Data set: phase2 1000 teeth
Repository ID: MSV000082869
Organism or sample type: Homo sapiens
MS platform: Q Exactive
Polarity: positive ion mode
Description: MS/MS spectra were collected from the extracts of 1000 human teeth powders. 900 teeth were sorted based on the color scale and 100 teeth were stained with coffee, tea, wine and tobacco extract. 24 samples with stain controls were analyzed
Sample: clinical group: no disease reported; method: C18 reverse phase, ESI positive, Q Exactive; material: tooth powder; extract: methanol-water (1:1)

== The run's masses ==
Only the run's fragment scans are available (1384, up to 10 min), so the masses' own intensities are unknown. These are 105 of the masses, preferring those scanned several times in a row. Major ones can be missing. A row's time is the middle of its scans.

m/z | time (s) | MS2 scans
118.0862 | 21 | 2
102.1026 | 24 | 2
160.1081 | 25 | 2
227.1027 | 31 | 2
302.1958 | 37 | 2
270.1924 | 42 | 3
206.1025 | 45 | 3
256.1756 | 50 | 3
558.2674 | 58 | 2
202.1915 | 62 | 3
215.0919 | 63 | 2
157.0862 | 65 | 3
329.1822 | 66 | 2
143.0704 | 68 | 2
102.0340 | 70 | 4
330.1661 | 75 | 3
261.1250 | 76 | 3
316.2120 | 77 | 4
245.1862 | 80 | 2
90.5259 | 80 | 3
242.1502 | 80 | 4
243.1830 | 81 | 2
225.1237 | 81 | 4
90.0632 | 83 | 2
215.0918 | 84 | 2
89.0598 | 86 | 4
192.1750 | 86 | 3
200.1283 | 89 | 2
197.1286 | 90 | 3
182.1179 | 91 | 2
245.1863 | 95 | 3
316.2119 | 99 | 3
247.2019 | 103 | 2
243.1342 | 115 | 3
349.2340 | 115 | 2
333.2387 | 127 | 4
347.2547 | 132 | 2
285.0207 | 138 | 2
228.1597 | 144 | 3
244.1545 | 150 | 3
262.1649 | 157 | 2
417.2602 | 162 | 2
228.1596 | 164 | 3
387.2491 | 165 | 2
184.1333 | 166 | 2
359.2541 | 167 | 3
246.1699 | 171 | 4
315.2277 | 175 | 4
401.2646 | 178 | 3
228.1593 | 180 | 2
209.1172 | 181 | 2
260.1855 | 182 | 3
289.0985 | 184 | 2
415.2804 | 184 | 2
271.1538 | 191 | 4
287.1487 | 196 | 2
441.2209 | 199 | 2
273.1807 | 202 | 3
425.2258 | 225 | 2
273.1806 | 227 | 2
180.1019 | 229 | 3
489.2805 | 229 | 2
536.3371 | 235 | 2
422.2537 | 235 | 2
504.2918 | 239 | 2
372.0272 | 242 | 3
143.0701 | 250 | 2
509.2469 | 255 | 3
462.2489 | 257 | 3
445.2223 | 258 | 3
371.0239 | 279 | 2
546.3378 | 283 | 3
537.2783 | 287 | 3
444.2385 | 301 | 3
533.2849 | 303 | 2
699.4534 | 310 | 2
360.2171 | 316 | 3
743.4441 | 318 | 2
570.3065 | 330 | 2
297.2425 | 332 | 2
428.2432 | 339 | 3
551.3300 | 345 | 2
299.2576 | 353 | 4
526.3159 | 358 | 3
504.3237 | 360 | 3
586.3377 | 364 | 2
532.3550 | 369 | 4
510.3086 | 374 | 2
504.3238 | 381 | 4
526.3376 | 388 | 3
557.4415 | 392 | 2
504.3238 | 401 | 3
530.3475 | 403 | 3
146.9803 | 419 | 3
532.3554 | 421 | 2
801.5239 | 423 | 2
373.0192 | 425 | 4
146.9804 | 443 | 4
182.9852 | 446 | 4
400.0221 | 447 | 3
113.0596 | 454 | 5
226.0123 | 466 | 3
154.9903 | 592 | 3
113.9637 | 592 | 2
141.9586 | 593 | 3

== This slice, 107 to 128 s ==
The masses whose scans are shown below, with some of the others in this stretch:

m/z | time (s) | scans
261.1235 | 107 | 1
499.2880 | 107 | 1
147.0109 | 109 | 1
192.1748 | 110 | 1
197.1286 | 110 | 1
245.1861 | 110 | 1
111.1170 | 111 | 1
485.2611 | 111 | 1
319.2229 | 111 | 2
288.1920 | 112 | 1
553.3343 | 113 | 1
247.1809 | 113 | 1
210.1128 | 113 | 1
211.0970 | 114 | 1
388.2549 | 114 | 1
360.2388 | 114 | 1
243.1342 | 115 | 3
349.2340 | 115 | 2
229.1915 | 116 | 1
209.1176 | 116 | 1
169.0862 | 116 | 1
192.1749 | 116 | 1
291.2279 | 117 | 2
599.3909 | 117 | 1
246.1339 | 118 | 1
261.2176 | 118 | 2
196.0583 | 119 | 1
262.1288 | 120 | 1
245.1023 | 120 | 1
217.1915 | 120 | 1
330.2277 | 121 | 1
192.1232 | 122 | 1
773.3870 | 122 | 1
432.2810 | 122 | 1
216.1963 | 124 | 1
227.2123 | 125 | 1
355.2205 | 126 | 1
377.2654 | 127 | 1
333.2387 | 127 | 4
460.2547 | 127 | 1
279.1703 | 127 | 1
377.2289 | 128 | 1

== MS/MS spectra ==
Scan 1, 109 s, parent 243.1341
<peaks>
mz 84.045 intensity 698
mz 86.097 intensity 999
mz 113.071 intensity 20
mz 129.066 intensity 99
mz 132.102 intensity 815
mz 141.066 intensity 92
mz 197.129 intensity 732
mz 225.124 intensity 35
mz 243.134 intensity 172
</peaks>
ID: The ion is C11H19N2O4+. Class: Carboxylic acids and derivatives.
Peaks: 84.045 C4H6NO+ | 86.097 C5H12N+ | 129.066 C5H9N2O2+ | 132.102 C6H14NO2+ | 141.066 C6H9N2O2+ | 197.129 C10H17N2O2+ loss of CH2O2 | 243.134 C11H19N2O4+ precursor

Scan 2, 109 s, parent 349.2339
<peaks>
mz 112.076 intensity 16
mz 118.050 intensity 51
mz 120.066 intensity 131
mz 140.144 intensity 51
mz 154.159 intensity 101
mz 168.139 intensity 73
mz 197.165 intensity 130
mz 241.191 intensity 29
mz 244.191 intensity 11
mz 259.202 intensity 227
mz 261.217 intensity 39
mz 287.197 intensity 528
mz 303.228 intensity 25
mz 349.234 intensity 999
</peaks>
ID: Formula C16H32N2O6 ([M+H]+), rings plus double bonds: 2. No structure assigned.
Peaks: 118.050 C4H8NO3+ | 120.066 C4H10NO3+ | 140.144 C9H18N+ | 154.159 C10H20N+ | 168.139 C10H18NO+ | 197.165 C11H21N2O+ | 241.191 C13H25N2O2+ | 259.202 C13H27N2O3+ loss of C3H6O3 | 261.217 C13H29N2O3+ loss of C3H4O3 | 287.197 C14H27N2O4+ loss of C2H6O2 | 303.228 C15H31N2O4+ loss of CH2O2 | 349.234 C16H33N2O6+ precursor

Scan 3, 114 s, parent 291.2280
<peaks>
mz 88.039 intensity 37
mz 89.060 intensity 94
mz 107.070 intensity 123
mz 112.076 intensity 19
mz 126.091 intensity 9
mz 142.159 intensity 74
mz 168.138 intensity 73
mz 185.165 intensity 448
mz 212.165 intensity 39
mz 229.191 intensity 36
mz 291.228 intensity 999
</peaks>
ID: C14H31N2O4+; most likely C14H30N2O4 as [M+H]+. No structure assigned.
Peaks: 88.039 C3H6NO2+ | 107.070 C4H11O3+ | 112.076 C6H10NO+ | 142.159 C9H20N+ | 185.165 C10H21N2O+ | 212.165 C12H22NO2+ | 229.191 C12H25N2O2+ loss of C2H6O2 | 291.228 C14H31N2O4+ precursor

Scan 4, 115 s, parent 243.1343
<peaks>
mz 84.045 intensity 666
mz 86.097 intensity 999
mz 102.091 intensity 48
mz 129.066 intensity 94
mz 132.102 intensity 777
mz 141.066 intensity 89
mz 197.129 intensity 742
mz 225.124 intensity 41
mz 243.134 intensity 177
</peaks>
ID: The ion is C11H19N2O4+.
Peaks: 84.045 C4H6NO+ | 86.097 C5H12N+ | 102.091 C5H12NO+ | 129.066 C5H9N2O2+ | 132.102 C6H14NO2+ | 141.066 C6H9N2O2+ | 197.129 C10H17N2O2+ loss of CH2O2 | 225.124 C11H17N2O3+ loss of H2O | 243.134 C11H19N2O4+ precursor

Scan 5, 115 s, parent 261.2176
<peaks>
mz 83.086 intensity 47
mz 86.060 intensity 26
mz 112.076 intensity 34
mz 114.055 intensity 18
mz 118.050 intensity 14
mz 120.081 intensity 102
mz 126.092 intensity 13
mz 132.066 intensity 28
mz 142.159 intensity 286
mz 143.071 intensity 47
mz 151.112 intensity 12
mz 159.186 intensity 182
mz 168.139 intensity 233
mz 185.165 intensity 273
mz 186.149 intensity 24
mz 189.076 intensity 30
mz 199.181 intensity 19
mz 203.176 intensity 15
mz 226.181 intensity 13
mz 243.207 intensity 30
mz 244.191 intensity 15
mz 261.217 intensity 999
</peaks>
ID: C13H29N2O3+; most likely C13H28N2O3 as [M+H]+. No structure assigned.
Peaks: 83.086 C6H11+ | 86.060 C4H8NO+ | 112.076 C6H10NO+ | 114.055 C5H8NO2+ | 118.050 C4H8NO3+ | 120.081 C8H10N+ | 126.092 C7H12NO+ | 132.066 C5H10NO3+ | 142.159 C9H20N+ | 143.071 C7H11O3+ | 151.112 C10H15O+ | 159.186 C9H23N2+ | 168.139 C10H18NO+ | 185.165 C10H21N2O+ loss of C3H8O2 | 186.149 C10H20NO2+ loss of C3H9NO | 199.181 C11H23N2O+ loss of C2H6O2 | 203.176 C10H23N2O2+ loss of C3H6O | 226.181 C13H24NO2+ loss of H2O + NH3 | 243.207 C13H27N2O2+ loss of H2O | 244.191 C13H26NO3+ loss of NH3 | 261.217 C13H29N2O3+ precursor

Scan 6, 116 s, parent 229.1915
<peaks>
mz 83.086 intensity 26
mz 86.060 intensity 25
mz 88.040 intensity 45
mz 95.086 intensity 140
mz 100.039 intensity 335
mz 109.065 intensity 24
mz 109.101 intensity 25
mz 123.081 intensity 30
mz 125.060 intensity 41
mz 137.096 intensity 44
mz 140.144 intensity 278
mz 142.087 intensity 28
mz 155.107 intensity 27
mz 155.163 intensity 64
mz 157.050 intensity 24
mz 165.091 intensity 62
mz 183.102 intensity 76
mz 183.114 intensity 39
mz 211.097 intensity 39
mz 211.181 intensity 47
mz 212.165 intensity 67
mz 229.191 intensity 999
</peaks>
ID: Ion formula probably C12H25N2O2+.
Peaks: 83.086 C6H11+ | 86.060 C4H8NO+ | 88.040 C3H6NO2+ | 95.086 C7H11+ | 100.039 C4H6NO2+ | 109.065 C7H9O+ | 109.101 C8H13+ | 123.081 C8H11O+ | 125.060 C7H9O2+ | 137.096 C9H13O+ | 140.144 C9H18N+ loss of C3H7NO2 | 142.087 C7H12NO2+ loss of C5H13N | 155.107 C9H15O2+ loss of C3H10N2 | 211.181 C12H23N2O+ loss of H2O | 212.165 C12H22NO2+ loss of NH3 | 229.191 C12H25N2O2+ precursor

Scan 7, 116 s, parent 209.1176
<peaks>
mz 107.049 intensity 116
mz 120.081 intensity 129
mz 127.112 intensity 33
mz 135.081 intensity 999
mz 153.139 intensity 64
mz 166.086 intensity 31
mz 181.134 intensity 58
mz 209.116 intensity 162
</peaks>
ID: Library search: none. Formula candidates: C12H17O3+ 0.65. If C12H17O3+: fragments: 135.081 C9H11O+, 107.049 C7H7O+.

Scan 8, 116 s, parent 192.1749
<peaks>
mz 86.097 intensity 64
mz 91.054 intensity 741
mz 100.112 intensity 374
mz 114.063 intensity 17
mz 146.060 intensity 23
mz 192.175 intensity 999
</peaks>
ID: Tentatively Benzyl-triethylammonium, CC[N+](CC)(CC)Cc1ccccc1 or a related isomer (C13H22N, [M]+).
Structure candidates for C13H22N [M]+, most likely first: Benzyl-triethylammonium, CC[N+](CC)(CC)Cc1ccccc1, p=0.47 | none of these, p=0.53
Peaks: 86.097 C5H12N+ | 91.054 C7H7+ | 100.112 C6H14N+ loss of C7H8 | 192.175 C13H22N+ precursor

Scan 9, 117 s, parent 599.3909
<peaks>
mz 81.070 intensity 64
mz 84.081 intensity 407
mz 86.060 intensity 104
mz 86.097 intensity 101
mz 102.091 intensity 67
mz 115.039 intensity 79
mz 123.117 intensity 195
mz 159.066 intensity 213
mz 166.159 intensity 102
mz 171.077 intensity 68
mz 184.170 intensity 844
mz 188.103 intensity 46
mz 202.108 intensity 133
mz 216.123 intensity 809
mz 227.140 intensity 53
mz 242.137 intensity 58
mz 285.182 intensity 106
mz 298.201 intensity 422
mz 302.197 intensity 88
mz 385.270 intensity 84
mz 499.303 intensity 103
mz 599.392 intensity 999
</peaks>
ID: Ion formula probably C31H55N2O9+.
Peaks: 81.070 C6H9+ | 84.081 C5H10N+ | 86.060 C4H8NO+ | 86.097 C5H12N+ | 102.091 C5H12NO+ | 115.039 C5H7O3+ | 123.117 C9H15+ | 159.066 C7H11O4+ | 166.159 C11H20N+ | 171.077 C7H11N2O3+ | 184.170 C11H22NO+ | 202.108 C9H16NO4+ | 216.123 C10H18NO4+ | 227.140 C11H19N2O3+ | 285.182 C14H25N2O4+ | 298.201 C16H28NO4+ | 302.197 C15H28NO5+ | 385.270 C20H37N2O5+ | 599.392 C31H55N2O9+ precursor

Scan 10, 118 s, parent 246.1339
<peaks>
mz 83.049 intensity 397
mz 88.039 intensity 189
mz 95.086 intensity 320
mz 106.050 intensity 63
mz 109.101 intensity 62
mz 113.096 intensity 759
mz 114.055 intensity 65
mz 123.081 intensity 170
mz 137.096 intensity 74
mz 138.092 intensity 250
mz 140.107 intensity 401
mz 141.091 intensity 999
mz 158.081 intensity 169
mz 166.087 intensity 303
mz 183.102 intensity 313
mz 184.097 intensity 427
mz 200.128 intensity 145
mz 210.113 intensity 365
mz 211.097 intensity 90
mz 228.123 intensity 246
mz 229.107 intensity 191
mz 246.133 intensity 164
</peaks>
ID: C11H20NO5+; most likely C11H19NO5 as [M+H]+. No structure assigned.
Peaks: 83.049 C5H7O+ | 88.039 C3H6NO2+ | 95.086 C7H11+ | 106.050 C3H8NO3+ | 109.101 C8H13+ | 113.096 C7H13O+ | 114.055 C5H8NO2+ | 123.081 C8H11O+ | 137.096 C9H13O+ | 138.092 C8H12NO+ | 140.107 C8H14NO+ | 141.091 C8H13O2+ | 158.081 C7H12NO3+ loss of C4H8O2 | 166.087 C9H12NO2+ | 183.102 C10H15O3+ loss of CH5NO2 | 184.097 C9H14NO3+ loss of C2H6O2 | 200.128 C10H18NO3+ loss of CH2O2 | 210.113 C11H16NO3+ loss of 2 H2O | 211.097 C11H15O4+ loss of H2O + NH3 | 228.123 C11H18NO4+ loss of H2O | 229.107 C11H17O5+ loss of NH3 | 246.133 C11H20NO5+ precursor

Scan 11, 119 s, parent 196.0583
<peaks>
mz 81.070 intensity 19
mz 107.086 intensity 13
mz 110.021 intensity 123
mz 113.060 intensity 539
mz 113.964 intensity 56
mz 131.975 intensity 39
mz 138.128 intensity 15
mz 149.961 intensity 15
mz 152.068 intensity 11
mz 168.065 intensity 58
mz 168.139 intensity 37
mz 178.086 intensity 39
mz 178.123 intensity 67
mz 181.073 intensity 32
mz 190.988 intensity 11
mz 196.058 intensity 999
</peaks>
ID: [M+Na]+ of C7H11NO4, probably 2-carbamoyloxyethyl 2-methylprop-2-enoate, C=C(C)C(=O)OCCOC(N)=O. This ion alone may not settle the call.
Peaks: 110.021 C3H5NNaO2+ loss of C4H6O2 | 113.060 C6H9O2+ (piece *CCOC(=O)C(=C)C) | 196.058 C7H11NNaO4+ precursor

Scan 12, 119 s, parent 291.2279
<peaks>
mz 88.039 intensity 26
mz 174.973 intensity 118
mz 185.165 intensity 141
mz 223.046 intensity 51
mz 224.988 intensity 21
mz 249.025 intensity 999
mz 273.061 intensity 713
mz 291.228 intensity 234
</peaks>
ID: The ion is C14H31N2O4+. This scan alone may not settle the call. Much of the strong signal is not assigned to this ion.

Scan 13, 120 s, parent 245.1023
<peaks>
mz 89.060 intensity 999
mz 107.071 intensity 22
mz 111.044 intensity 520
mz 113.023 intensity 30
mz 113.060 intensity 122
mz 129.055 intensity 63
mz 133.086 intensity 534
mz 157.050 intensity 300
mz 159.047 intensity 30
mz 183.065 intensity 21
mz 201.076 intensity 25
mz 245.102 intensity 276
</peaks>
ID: Ion formula probably C11H17O6+.
Peaks: 89.060 C4H9O2+ | 111.044 C6H7O2+ | 113.060 C6H9O2+ | 129.055 C6H9O3+ | 133.086 C6H13O3+ | 157.050 C7H9O4+ loss of C4H8O2 | 245.102 C11H17O6+ precursor

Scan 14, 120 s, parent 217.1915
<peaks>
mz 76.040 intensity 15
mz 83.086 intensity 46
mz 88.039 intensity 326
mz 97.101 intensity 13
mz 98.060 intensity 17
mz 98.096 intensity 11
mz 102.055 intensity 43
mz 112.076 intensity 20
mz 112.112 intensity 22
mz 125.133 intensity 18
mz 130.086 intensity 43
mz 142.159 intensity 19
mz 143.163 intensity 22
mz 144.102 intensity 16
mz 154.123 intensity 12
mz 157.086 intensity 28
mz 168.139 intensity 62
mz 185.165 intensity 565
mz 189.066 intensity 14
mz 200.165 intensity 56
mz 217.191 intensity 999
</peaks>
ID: The ion is C11H25N2O2+.
Peaks: 83.086 C6H11+ | 88.039 C3H6NO2+ | 102.055 C4H8NO2+ | 130.086 C6H12NO2+ loss of C5H13N | 168.139 C10H18NO+ | 185.165 C10H21N2O+ loss of CH4O | 200.165 C11H22NO2+ loss of NH3 | 217.191 C11H25N2O2+ precursor

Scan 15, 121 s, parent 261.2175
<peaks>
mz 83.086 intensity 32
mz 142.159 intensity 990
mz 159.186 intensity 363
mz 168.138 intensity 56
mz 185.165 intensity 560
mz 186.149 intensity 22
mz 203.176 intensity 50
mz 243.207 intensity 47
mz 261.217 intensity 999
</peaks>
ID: C13H29N2O3+; most likely C13H28N2O3 as [M+H]+. No structure assigned.
Peaks: 142.159 C9H20N+ | 159.186 C9H23N2+ | 168.138 C10H18NO+ | 185.165 C10H21N2O+ loss of C3H8O2 | 203.176 C10H23N2O2+ loss of C3H6O | 243.207 C13H27N2O2+ loss of H2O | 261.217 C13H29N2O3+ precursor

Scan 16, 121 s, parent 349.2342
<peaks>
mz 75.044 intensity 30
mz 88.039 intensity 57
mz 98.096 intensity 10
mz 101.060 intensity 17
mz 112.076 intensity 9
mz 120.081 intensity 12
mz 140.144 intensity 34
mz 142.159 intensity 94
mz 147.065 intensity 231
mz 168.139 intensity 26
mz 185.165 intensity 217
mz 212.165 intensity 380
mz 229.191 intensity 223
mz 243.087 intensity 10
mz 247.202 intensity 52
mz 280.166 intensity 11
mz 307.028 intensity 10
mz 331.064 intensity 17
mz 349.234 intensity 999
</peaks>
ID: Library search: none. Formula candidates: C16H33N2O6+ 0.23. Low-mass fragments fit 168.139 C10H18NO+, 142.159 C9H20N+, 140.144 C9H18N+, 88.039 C3H6NO2+, 75.044 C3H7O2+.

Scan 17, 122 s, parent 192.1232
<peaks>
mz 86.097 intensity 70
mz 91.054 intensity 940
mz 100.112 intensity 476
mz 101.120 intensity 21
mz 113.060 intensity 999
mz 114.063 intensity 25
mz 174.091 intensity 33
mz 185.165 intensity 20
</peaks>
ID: Ion formula probably C8H18NO4+.
Peaks: 86.097 C5H12N+ | 91.054 C7H7+ | 100.112 C6H14N+ loss of C2H4O4 | 113.060 C6H9O2+

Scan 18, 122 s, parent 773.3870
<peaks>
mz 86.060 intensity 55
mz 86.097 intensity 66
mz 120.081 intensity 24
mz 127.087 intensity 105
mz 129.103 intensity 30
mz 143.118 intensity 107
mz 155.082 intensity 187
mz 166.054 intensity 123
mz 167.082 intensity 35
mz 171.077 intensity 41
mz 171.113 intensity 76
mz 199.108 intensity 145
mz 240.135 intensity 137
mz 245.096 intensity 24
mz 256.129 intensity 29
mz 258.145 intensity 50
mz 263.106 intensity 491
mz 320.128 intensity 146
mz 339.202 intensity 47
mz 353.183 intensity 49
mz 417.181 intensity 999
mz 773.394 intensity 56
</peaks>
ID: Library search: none. No confident formula. Low-mass fragments fit 171.113 C8H15N2O2+, 155.082 C7H11N2O2+, 86.097 C5H12N+, 86.060 C4H8NO+.

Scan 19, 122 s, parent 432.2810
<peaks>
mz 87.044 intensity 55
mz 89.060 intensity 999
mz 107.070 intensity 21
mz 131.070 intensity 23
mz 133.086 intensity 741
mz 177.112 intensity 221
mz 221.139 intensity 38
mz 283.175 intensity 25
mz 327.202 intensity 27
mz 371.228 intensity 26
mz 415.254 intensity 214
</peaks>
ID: [M+NH4]+ of C18H38O10, probably Nonaethylene glycol, OCCOCCOCCOCCOCCOCCOCCOCCOCCO.
Structure candidates for C18H38O10 [M+NH4]+, most likely first: Nonaethylene glycol, OCCOCCOCCOCCOCCOCCOCCOCCOCCO, p=0.88 | none of these, p=0.12
Peaks: 87.044 C4H7O2+ | 89.060 C4H9O2+ (piece *CCOCCO) | 133.086 C6H13O3+ (piece *CCOCCOCCO) | 177.112 C8H17O4+ (piece *CCOCCOCCOCCO) | 415.254 C18H39O10+ loss of NH3

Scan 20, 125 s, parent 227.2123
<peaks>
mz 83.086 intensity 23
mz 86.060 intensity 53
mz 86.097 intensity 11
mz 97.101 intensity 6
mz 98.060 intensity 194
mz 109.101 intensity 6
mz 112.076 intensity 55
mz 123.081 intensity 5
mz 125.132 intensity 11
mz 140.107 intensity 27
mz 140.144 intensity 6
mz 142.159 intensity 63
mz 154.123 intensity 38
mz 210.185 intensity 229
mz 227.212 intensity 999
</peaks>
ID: C13H27N2O+; most likely C13H26N2O as [M+H]+. No structure assigned.
Peaks: 83.086 C6H11+ | 86.060 C4H8NO+ | 86.097 C5H12N+ | 98.060 C5H8NO+ | 112.076 C6H10NO+ | 125.132 C9H17+ | 140.107 C8H14NO+ loss of C5H13N | 142.159 C9H20N+ loss of C4H7NO | 154.123 C9H16NO+ loss of C4H11N | 210.185 C13H24NO+ loss of NH3 | 227.212 C13H27N2O+ precursor

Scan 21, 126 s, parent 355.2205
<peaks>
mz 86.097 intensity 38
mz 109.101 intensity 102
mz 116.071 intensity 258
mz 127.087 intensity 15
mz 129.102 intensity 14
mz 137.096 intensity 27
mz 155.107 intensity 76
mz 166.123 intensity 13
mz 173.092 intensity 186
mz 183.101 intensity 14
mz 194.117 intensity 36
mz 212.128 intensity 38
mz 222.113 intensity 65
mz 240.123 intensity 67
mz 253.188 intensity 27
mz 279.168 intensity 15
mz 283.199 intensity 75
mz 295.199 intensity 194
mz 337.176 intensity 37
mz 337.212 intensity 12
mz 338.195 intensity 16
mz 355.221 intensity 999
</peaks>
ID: C16H32N2NaO5+; most likely C16H32N2O5 as [M+Na]+. No structure assigned. Class: Carboxylic acids and derivatives. This ion alone may not settle the call.
Peaks: 86.097 C5H12N+ | 109.101 C8H13+ | 116.071 C5H10NO2+ | 127.087 C6H11N2O+ | 129.102 C6H13N2O+ | 137.096 C9H13O+ | 155.107 C9H15O2+ | 166.123 C10H16NO+ | 173.092 C7H13N2O3+ | 183.101 C10H15O3+ | 194.117 C11H16NO2+ | 212.128 C11H18NO3+ | 253.188 C12H26N2NaO2+ | 279.168 C13H24N2NaO3+ loss of C3H8O2 | 283.199 C13H28N2NaO3+ loss of C3H4O2 | 295.199 C14H28N2NaO3+ loss of C2H4O2 | 338.195 C16H29NNaO5+ loss of NH3 | 355.221 C16H32N2NaO5+ precursor

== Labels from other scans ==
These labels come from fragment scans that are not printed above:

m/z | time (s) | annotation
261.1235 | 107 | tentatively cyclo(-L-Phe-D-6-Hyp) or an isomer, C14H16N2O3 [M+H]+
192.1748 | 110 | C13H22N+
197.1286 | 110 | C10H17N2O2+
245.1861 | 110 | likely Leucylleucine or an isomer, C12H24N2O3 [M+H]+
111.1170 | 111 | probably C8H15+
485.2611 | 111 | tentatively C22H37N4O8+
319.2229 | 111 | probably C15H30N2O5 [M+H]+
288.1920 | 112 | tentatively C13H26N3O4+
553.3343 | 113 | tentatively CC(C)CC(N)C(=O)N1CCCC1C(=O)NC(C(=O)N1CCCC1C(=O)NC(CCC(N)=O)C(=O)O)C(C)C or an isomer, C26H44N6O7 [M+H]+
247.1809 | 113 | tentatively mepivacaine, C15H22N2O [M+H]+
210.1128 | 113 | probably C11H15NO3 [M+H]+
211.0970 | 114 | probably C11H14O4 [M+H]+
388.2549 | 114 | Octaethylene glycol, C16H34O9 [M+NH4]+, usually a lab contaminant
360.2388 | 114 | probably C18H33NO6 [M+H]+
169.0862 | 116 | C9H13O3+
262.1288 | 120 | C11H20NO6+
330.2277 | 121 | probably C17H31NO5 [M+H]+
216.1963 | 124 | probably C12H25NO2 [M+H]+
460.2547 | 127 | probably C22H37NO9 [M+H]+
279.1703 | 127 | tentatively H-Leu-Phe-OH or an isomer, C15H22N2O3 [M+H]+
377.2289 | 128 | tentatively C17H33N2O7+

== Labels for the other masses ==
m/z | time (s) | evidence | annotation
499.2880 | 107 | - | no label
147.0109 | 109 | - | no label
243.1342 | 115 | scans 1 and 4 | C11H19N2O4+
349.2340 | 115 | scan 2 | probably C16H32N2O6 [M+H]+
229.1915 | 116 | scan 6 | tentatively C12H25N2O2+
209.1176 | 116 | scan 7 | no label
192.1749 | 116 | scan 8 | tentatively Benzyl-triethylammonium or an isomer, C13H22N [M]+, usually a lab contaminant
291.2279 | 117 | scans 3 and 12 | probably C14H30N2O4 [M+H]+
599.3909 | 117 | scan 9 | tentatively C31H55N2O9+
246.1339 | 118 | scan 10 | probably C11H19NO5 [M+H]+
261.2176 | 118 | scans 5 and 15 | probably C13H28N2O3 [M+H]+
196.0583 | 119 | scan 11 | likely 2-carbamoyloxyethyl 2-methylprop-2-enoate, C7H11NO4 [M+Na]+
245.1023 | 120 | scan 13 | tentatively C11H17O6+
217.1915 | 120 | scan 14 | C11H25N2O2+
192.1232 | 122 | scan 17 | tentatively C8H18NO4+
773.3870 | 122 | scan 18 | no label
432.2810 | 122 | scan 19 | likely Nonaethylene glycol, C18H38O10 [M+NH4]+, usually a lab contaminant
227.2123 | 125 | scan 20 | probably C13H26N2O [M+H]+
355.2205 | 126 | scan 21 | probably C16H32N2O5 [M+Na]+
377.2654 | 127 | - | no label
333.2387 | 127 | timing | probably [M+H]+ of the molecule that gives 355.2205 (C16H32N2O5)

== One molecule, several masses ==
- At 126 s, 2 masses probably come from one molecule, C16H32N2O5: 355.2205 [M+Na]+ and 333.2387 [M+H]+.